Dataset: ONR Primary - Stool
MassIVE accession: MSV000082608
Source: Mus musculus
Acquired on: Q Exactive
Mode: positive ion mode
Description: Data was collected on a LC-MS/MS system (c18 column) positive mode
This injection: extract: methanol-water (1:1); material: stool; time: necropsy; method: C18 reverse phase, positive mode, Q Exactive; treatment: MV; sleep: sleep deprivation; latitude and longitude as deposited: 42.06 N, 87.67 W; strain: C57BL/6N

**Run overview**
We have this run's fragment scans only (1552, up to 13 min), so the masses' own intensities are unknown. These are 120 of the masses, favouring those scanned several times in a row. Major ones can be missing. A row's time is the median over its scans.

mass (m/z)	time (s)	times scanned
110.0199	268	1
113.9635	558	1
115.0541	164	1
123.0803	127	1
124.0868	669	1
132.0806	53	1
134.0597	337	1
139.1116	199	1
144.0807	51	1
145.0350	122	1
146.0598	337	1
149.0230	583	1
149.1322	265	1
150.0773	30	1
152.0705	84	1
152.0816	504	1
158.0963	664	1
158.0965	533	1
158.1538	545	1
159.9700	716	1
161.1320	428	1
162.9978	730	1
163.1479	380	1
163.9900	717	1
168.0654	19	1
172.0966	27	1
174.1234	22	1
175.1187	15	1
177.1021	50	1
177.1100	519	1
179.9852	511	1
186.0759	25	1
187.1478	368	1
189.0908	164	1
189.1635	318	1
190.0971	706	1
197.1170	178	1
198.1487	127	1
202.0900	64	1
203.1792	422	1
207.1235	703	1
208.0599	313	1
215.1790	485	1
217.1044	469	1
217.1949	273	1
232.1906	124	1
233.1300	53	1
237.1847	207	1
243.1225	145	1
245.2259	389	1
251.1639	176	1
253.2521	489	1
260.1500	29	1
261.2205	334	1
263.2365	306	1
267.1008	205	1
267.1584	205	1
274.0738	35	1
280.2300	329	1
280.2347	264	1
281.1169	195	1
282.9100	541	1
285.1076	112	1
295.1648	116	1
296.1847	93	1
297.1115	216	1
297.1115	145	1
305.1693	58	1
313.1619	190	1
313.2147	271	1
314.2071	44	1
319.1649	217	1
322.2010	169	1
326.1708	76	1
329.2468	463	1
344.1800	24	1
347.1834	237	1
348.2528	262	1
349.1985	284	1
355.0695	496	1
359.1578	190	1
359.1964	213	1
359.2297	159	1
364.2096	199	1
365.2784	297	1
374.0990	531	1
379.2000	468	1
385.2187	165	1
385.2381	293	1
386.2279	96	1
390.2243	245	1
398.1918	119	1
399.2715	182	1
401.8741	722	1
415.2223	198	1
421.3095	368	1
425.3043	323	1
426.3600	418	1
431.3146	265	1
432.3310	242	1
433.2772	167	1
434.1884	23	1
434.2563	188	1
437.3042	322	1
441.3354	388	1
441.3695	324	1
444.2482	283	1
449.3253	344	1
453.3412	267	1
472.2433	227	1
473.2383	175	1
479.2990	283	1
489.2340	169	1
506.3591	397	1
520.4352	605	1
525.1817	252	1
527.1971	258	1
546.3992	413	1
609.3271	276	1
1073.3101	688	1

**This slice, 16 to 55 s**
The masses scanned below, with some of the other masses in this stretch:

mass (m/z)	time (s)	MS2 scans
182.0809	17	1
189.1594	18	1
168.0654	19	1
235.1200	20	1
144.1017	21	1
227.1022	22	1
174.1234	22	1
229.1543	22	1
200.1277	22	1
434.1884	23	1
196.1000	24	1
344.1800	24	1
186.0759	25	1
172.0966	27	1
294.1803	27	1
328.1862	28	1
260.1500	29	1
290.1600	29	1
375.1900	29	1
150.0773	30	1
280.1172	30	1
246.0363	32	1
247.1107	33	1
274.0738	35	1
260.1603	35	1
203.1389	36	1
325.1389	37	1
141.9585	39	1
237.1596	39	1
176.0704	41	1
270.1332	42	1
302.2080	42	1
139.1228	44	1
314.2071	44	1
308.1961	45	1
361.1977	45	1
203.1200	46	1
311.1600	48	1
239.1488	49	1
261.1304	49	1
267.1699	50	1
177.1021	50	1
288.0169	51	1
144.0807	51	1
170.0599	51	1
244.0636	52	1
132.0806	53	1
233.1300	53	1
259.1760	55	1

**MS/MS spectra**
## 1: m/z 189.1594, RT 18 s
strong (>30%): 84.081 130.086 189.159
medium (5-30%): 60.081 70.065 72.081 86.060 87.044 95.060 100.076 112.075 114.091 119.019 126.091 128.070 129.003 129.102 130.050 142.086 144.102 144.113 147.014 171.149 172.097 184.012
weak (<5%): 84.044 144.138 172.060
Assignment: Ion formula C9H21N2O2+; adduct and structure open.
Assigned peaks: m/z 60.081 C3H10N+; m/z 70.065 C4H8N+; m/z 72.081 C4H10N+; m/z 84.044 C4H6NO+; m/z 84.081 C5H10N+; m/z 86.060 C4H8NO+; m/z 87.044 C4H7O2+; m/z 95.060 C5H7N2+; m/z 100.076 C5H10NO+ (C4H11NO lost); m/z 112.075 C6H10NO+; m/z 114.091 C6H12NO+ (C3H9NO lost); m/z 126.091 C7H12NO+; m/z 129.102 C6H13N2O+ (C3H8O lost); m/z 130.086 C6H12NO2+ (C3H9N lost); m/z 144.102 C7H14NO2+ (C2H7N lost); m/z 144.138 C8H18NO+ (CH3NO lost); m/z 171.149 C9H19N2O+ (H2O lost); m/z 189.159 precursor

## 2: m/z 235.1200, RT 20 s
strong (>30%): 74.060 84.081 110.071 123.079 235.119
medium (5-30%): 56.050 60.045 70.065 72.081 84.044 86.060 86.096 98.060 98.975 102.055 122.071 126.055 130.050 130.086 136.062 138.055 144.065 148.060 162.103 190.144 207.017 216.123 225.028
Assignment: Small ions: 138.055 C7H8NO2+, 130.086 C6H12NO2+, 126.055 C6H8NO2+, 122.071 C6H8N3+, 110.071 C5H8N3+, 102.055 C4H8NO2+, 98.060 C5H8NO+, 86.096 C5H12N+, 86.060 C4H8NO+, 84.081 C5H10N+, 84.044 C4H6NO+, 74.060 C3H8NO+, 72.081 C4H10N+, 70.065 C4H8N+, 60.045 C2H6NO+, 56.050 C3H6N+. Commonly read as 110.071 (histidine immonium), 86.096 (leucine or isoleucine immonium), 84.081 (lysine or pipecolate immonium), though other structures fit.

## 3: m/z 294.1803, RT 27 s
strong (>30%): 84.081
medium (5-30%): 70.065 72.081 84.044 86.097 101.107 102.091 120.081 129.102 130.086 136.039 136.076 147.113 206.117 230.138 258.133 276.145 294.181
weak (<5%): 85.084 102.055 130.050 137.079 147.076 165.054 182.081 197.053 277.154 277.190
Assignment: Ion formula C15H24N3O3+; adduct and structure open. Class: Carboxylic acids and derivatives.
Assigned peaks: m/z 70.065 C4H8N+; m/z 72.081 C4H10N+; m/z 84.044 C4H6NO+; m/z 84.081 C5H10N+; m/z 86.097 C5H12N+; m/z 101.107 C5H13N2+; m/z 102.091 C5H12NO+; m/z 120.081 C8H10N+; m/z 129.102 C6H13N2O+; m/z 130.086 C6H12NO2+; m/z 136.039 C7H6NO2+; m/z 136.076 C8H10NO+; m/z 147.076 C5H11N2O3+; m/z 147.113 C6H15N2O2+; m/z 206.117 C12H16NO2+ (C3H8N2O lost); m/z 277.154 C15H21N2O3+ (NH3 lost); m/z 294.181 precursor

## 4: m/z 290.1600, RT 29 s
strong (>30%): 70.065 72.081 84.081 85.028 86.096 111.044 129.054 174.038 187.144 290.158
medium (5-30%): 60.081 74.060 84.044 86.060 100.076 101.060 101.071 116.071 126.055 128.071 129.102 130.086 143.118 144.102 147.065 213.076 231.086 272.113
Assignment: Level 3: CAR 6:1;O2 | C13H23NO6 | [M+H]+.
Assigned peaks: m/z 60.081 C3H10N+; m/z 70.065 C4H8N+; m/z 72.081 C4H10N+; m/z 74.060 C3H8NO+; m/z 84.044 C4H6NO+; m/z 84.081 C5H10N+; m/z 85.028 C4H5O2+; m/z 86.060 C4H8NO+; m/z 86.096 C5H12N+; m/z 100.076 C5H10NO+; m/z 101.060 C5H9O2+; m/z 111.044 C6H7O2+; m/z 116.071 C5H10NO2+; m/z 126.055 C6H8NO2+; m/z 128.071 C6H10NO2+; m/z 129.054 C6H9O3+; m/z 130.086 C6H12NO2+; m/z 144.102 C7H14NO2+; m/z 147.065 C6H11O4+; m/z 213.076 C10H13O5+; m/z 231.086 C10H15O6+ (C3H9N lost); m/z 290.158 precursor

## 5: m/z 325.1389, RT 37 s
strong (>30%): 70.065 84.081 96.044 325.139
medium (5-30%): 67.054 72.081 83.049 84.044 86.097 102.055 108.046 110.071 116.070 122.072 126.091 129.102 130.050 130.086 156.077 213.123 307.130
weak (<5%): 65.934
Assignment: Tentative composition C15H21N2O6+.
Assigned peaks: m/z 67.054 C5H7+; m/z 70.065 C4H8N+; m/z 72.081 C4H10N+; m/z 83.049 C5H7O+; m/z 84.044 C4H6NO+; m/z 84.081 C5H10N+; m/z 86.097 C5H12N+; m/z 96.044 C5H6NO+; m/z 102.055 C4H8NO2+; m/z 116.070 C5H10NO2+; m/z 122.072 C8H10O+•; m/z 126.091 C7H12NO+; m/z 129.102 C6H13N2O+; m/z 130.050 C5H8NO3+; m/z 130.086 C6H12NO2+; m/z 213.123 C10H17N2O3+; m/z 307.130 C15H19N2O5+ (H2O lost); m/z 325.139 precursor

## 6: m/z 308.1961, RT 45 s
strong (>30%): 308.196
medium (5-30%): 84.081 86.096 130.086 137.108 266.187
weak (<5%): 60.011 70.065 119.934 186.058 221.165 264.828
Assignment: Tentative composition C16H26N3O3+.
Assigned peaks: m/z 70.065 C4H8N+; m/z 84.081 C5H10N+; m/z 86.096 C5H12N+; m/z 130.086 C6H12NO2+; m/z 137.108 C8H13N2+; m/z 221.165 C13H21N2O+ (C3H5NO2 lost); m/z 266.187 C14H24N3O2+ (C2H2O lost); m/z 308.196 precursor

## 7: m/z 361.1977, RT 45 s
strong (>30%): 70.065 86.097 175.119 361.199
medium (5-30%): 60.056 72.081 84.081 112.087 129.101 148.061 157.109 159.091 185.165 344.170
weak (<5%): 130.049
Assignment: Tentative composition C17H25N6O3+. Class: Carboxylic acids and derivatives.
Assigned peaks: m/z 70.065 C4H8N+; m/z 72.081 C4H10N+; m/z 84.081 C5H10N+; m/z 86.097 C5H12N+; m/z 112.087 C5H10N3+; m/z 129.101 C6H13N2O+; m/z 130.049 C5H8NO3+; m/z 157.109 C6H13N4O+; m/z 159.091 C10H11N2+; m/z 175.119 C6H15N4O2+; m/z 185.165 C10H21N2O+; m/z 344.170 C17H22N5O3+ (NH3 lost); m/z 361.199 precursor
Ranked candidates for C17H24N6O3 [M+H]+: N=C(N)NCCCC(N)C(=O)NC(Cc1c[nH]c2ccccc12)C(=O)O (0.39); tryptophylarginine, NC(N)=NCCCC(NC(=O)C(N)Cc1c[nH]c2ccccc12)C(=O)O (0.03); not listed (0.58)

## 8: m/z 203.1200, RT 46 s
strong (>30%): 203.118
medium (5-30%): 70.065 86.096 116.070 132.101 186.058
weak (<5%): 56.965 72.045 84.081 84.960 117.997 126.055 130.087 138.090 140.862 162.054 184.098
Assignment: Small ions: 86.096 C5H12N+, 84.081 C5H10N+, 72.045 C3H6NO+, 70.065 C4H8N+. Commonly read as 86.096 (leucine or isoleucine immonium), 84.081 (lysine or pipecolate immonium), 70.065 (proline immonium), though other structures fit.

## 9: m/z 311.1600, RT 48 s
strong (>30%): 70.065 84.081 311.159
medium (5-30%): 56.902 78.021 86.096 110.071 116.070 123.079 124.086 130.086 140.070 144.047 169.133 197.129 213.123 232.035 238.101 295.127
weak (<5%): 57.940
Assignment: Tentative composition C15H23N2O5+.
Assigned peaks: m/z 70.065 C4H8N+; m/z 84.081 C5H10N+; m/z 86.096 C5H12N+; m/z 116.070 C5H10NO2+; m/z 130.086 C6H12NO2+; m/z 140.070 C7H10NO2+; m/z 169.133 C9H17N2O+; m/z 197.129 C10H17N2O2+; m/z 213.123 C10H17N2O3+ (C5H6O2 lost); m/z 295.127 C14H19N2O5+ (CH4 lost); m/z 311.159 precursor

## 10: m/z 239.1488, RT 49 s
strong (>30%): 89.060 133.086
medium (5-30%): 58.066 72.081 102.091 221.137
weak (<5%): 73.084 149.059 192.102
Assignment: Tentatively pentaethylene glycol, OCCOCCOCCOCCOCCO or a related isomer (C10H22O6, [M+H]+).
Assigned peaks: m/z 89.060 C4H9O2+; m/z 133.086 C6H13O3+
Ranked candidates for C10H22O6 [M+H]+: pentaethylene glycol, OCCOCCOCCOCCOCCO (0.44); not listed (0.56)

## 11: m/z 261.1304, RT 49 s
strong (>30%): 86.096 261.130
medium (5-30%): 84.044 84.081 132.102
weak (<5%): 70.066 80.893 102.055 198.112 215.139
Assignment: Elutes with scan 10, and together they fit one molecule, C10H22O6, as [M+H]+ there and [M+Na]+ here. From this scan alone: Small ions: 132.102 C6H14NO2+, 102.055 C4H8NO2+, 86.096 C5H12N+, 84.081 C5H10N+, 84.044 C4H6NO+. Commonly read as 86.096 (leucine or isoleucine immonium), 84.081 (lysine or pipecolate immonium), 84.044 (glutamate or glutamine fragment), though other structures fit.

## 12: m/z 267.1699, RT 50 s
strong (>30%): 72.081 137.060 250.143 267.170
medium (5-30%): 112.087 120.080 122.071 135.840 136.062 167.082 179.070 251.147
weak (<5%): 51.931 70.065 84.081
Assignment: Likely COc1cc(CCC(=O)NCCCCN)ccc1O (C14H22N2O3, [M+H]+). Class: Phenols.
Assigned peaks: m/z 70.065 C4H8N+; m/z 72.081 C4H10N+ from *CCCCN; m/z 120.080 C8H10N+; m/z 137.060 C8H9O2+ from *Cc1ccc(O)c(OC)c1; m/z 167.082 C8H11N2O2+; m/z 179.070 C10H11O3+ from *C(=O)CCc1ccc(O)c(OC)c1; m/z 250.143 C14H20NO3+ (NH3 lost); m/z 267.170 precursor
Ranked candidates for C14H22N2O3 [M+H]+: COc1cc(CCC(=O)NCCCCN)ccc1O (0.76); not listed (0.24)

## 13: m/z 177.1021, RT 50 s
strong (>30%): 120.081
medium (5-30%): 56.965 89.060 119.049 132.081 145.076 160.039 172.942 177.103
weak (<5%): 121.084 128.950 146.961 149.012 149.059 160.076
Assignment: Ion formula C10H13N2O+; adduct and structure open. May be an in-source fragment.
Assigned peaks: m/z 119.049 C8H7O+ (C2H6N2 lost); m/z 120.081 C8H10N+ (C2H3NO lost); m/z 132.081 C9H10N+ (CH3NO lost); m/z 145.076 C9H9N2+ (CH4O lost); m/z 177.103 precursor

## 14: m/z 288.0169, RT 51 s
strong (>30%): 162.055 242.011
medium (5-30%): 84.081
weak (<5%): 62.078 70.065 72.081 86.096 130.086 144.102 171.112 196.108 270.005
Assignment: Ion C10H10NO7S+, likely [M+H]+ of C10H9NO7S; structure open.
Assigned peaks: m/z 162.055 C9H8NO2+; m/z 242.011 C9H8NO5S+ (CH2O2 lost)
Ranked candidates for C10H9NO7S [M+H]+: O=C(O)CC1C(=O)Nc2ccc(OS(=O)(=O)O)cc21 (in silico) (0.14); not listed (0.86)

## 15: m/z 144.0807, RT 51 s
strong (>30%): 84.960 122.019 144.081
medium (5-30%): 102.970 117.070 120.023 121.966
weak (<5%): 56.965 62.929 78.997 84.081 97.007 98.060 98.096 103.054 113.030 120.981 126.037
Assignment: Tentative composition C10H10N+. This spectrum alone may not be enough to confirm it.

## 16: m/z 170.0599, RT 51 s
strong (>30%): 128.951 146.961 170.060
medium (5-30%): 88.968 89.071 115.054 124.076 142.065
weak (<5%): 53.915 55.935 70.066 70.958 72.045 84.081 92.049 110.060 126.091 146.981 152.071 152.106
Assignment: Ion formula C11H8NO+; adduct and structure open.

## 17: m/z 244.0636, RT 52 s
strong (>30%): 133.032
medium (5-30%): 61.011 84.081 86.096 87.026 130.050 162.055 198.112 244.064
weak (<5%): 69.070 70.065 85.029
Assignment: Ion C10H14NO4S+, likely [M+H]+ of C10H13NO4S; structure open. A better scan would help confirm this.
Assigned peaks: m/z 61.011 C2H5S+; m/z 84.081 C5H10N+; m/z 87.026 C4H7S+; m/z 130.050 C5H8NO3+; m/z 133.032 C5H9O2S+; m/z 162.055 C9H8NO2+; m/z 244.064 precursor

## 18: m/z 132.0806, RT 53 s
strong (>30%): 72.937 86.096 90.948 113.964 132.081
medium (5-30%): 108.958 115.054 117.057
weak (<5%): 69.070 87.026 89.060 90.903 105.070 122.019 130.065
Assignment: Tentative composition C9H10N+. Much of the strong signal is not assigned to this ion.

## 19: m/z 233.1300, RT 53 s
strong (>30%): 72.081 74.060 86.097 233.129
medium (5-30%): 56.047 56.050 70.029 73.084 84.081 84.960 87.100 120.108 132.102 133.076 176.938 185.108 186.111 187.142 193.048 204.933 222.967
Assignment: Tentative composition C13H17N2O2+.
Assigned peaks: m/z 56.050 C3H6N+; m/z 70.029 C3H4NO+; m/z 72.081 C4H10N+; m/z 74.060 C3H8NO+; m/z 84.081 C5H10N+; m/z 86.097 C5H12N+; m/z 133.076 C8H9N2+; m/z 233.129 precursor

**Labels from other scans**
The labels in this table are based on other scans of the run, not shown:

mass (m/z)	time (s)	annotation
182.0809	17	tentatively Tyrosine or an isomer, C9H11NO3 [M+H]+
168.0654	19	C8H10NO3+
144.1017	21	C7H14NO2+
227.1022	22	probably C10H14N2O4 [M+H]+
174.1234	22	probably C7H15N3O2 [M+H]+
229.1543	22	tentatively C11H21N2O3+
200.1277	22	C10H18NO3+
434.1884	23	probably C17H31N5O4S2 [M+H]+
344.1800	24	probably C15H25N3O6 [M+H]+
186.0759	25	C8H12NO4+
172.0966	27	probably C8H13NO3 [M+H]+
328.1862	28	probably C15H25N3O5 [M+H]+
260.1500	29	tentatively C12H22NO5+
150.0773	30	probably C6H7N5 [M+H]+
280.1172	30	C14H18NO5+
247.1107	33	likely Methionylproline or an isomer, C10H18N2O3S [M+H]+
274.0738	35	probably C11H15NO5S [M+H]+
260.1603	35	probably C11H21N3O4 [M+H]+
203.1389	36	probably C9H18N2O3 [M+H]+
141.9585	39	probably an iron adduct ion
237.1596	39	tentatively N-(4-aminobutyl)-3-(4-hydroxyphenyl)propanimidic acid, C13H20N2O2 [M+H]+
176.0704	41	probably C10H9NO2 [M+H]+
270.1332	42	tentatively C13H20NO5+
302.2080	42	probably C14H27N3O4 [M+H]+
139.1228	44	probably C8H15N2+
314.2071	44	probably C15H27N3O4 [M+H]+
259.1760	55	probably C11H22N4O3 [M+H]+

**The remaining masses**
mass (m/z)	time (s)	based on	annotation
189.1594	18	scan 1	C9H21N2O2+
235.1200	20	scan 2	not assigned
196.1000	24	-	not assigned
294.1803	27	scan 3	C15H24N3O3+
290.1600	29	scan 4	CAR 6:1;O2, C13H23NO6 [M+H]+
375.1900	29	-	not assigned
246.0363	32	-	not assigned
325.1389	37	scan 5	tentatively C15H21N2O6+
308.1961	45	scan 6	tentatively C16H26N3O3+
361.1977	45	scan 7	tentatively C17H25N6O3+
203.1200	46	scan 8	not assigned
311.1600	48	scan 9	tentatively C15H23N2O5+
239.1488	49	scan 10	tentatively pentaethylene glycol or an isomer, C10H22O6 [M+H]+, usually a lab contaminant
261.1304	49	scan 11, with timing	probably [M+Na]+ of the molecule that gives 239.1488 (tentatively pentaethylene glycol or an isomer), usually a lab contaminant
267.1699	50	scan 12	likely COc1cc(CCC(=O)NCCCCN)ccc1O, C14H22N2O3 [M+H]+
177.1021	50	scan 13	C10H13N2O+
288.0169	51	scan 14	probably C10H9NO7S [M+H]+
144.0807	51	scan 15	tentatively C10H10N+
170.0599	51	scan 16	probably C11H8NO+
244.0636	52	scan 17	probably C10H13NO4S [M+H]+
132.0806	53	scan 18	tentatively C9H10N+ (the spectrum may be mixed)
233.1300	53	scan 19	tentatively C13H17N2O2+

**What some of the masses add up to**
- At 49 s, 2 masses probably come from one molecule, tentatively pentaethylene glycol or an isomer (C10H22O6), usually a lab contaminant: 239.1488 [M+H]+ and 261.1304 [M+Na]+.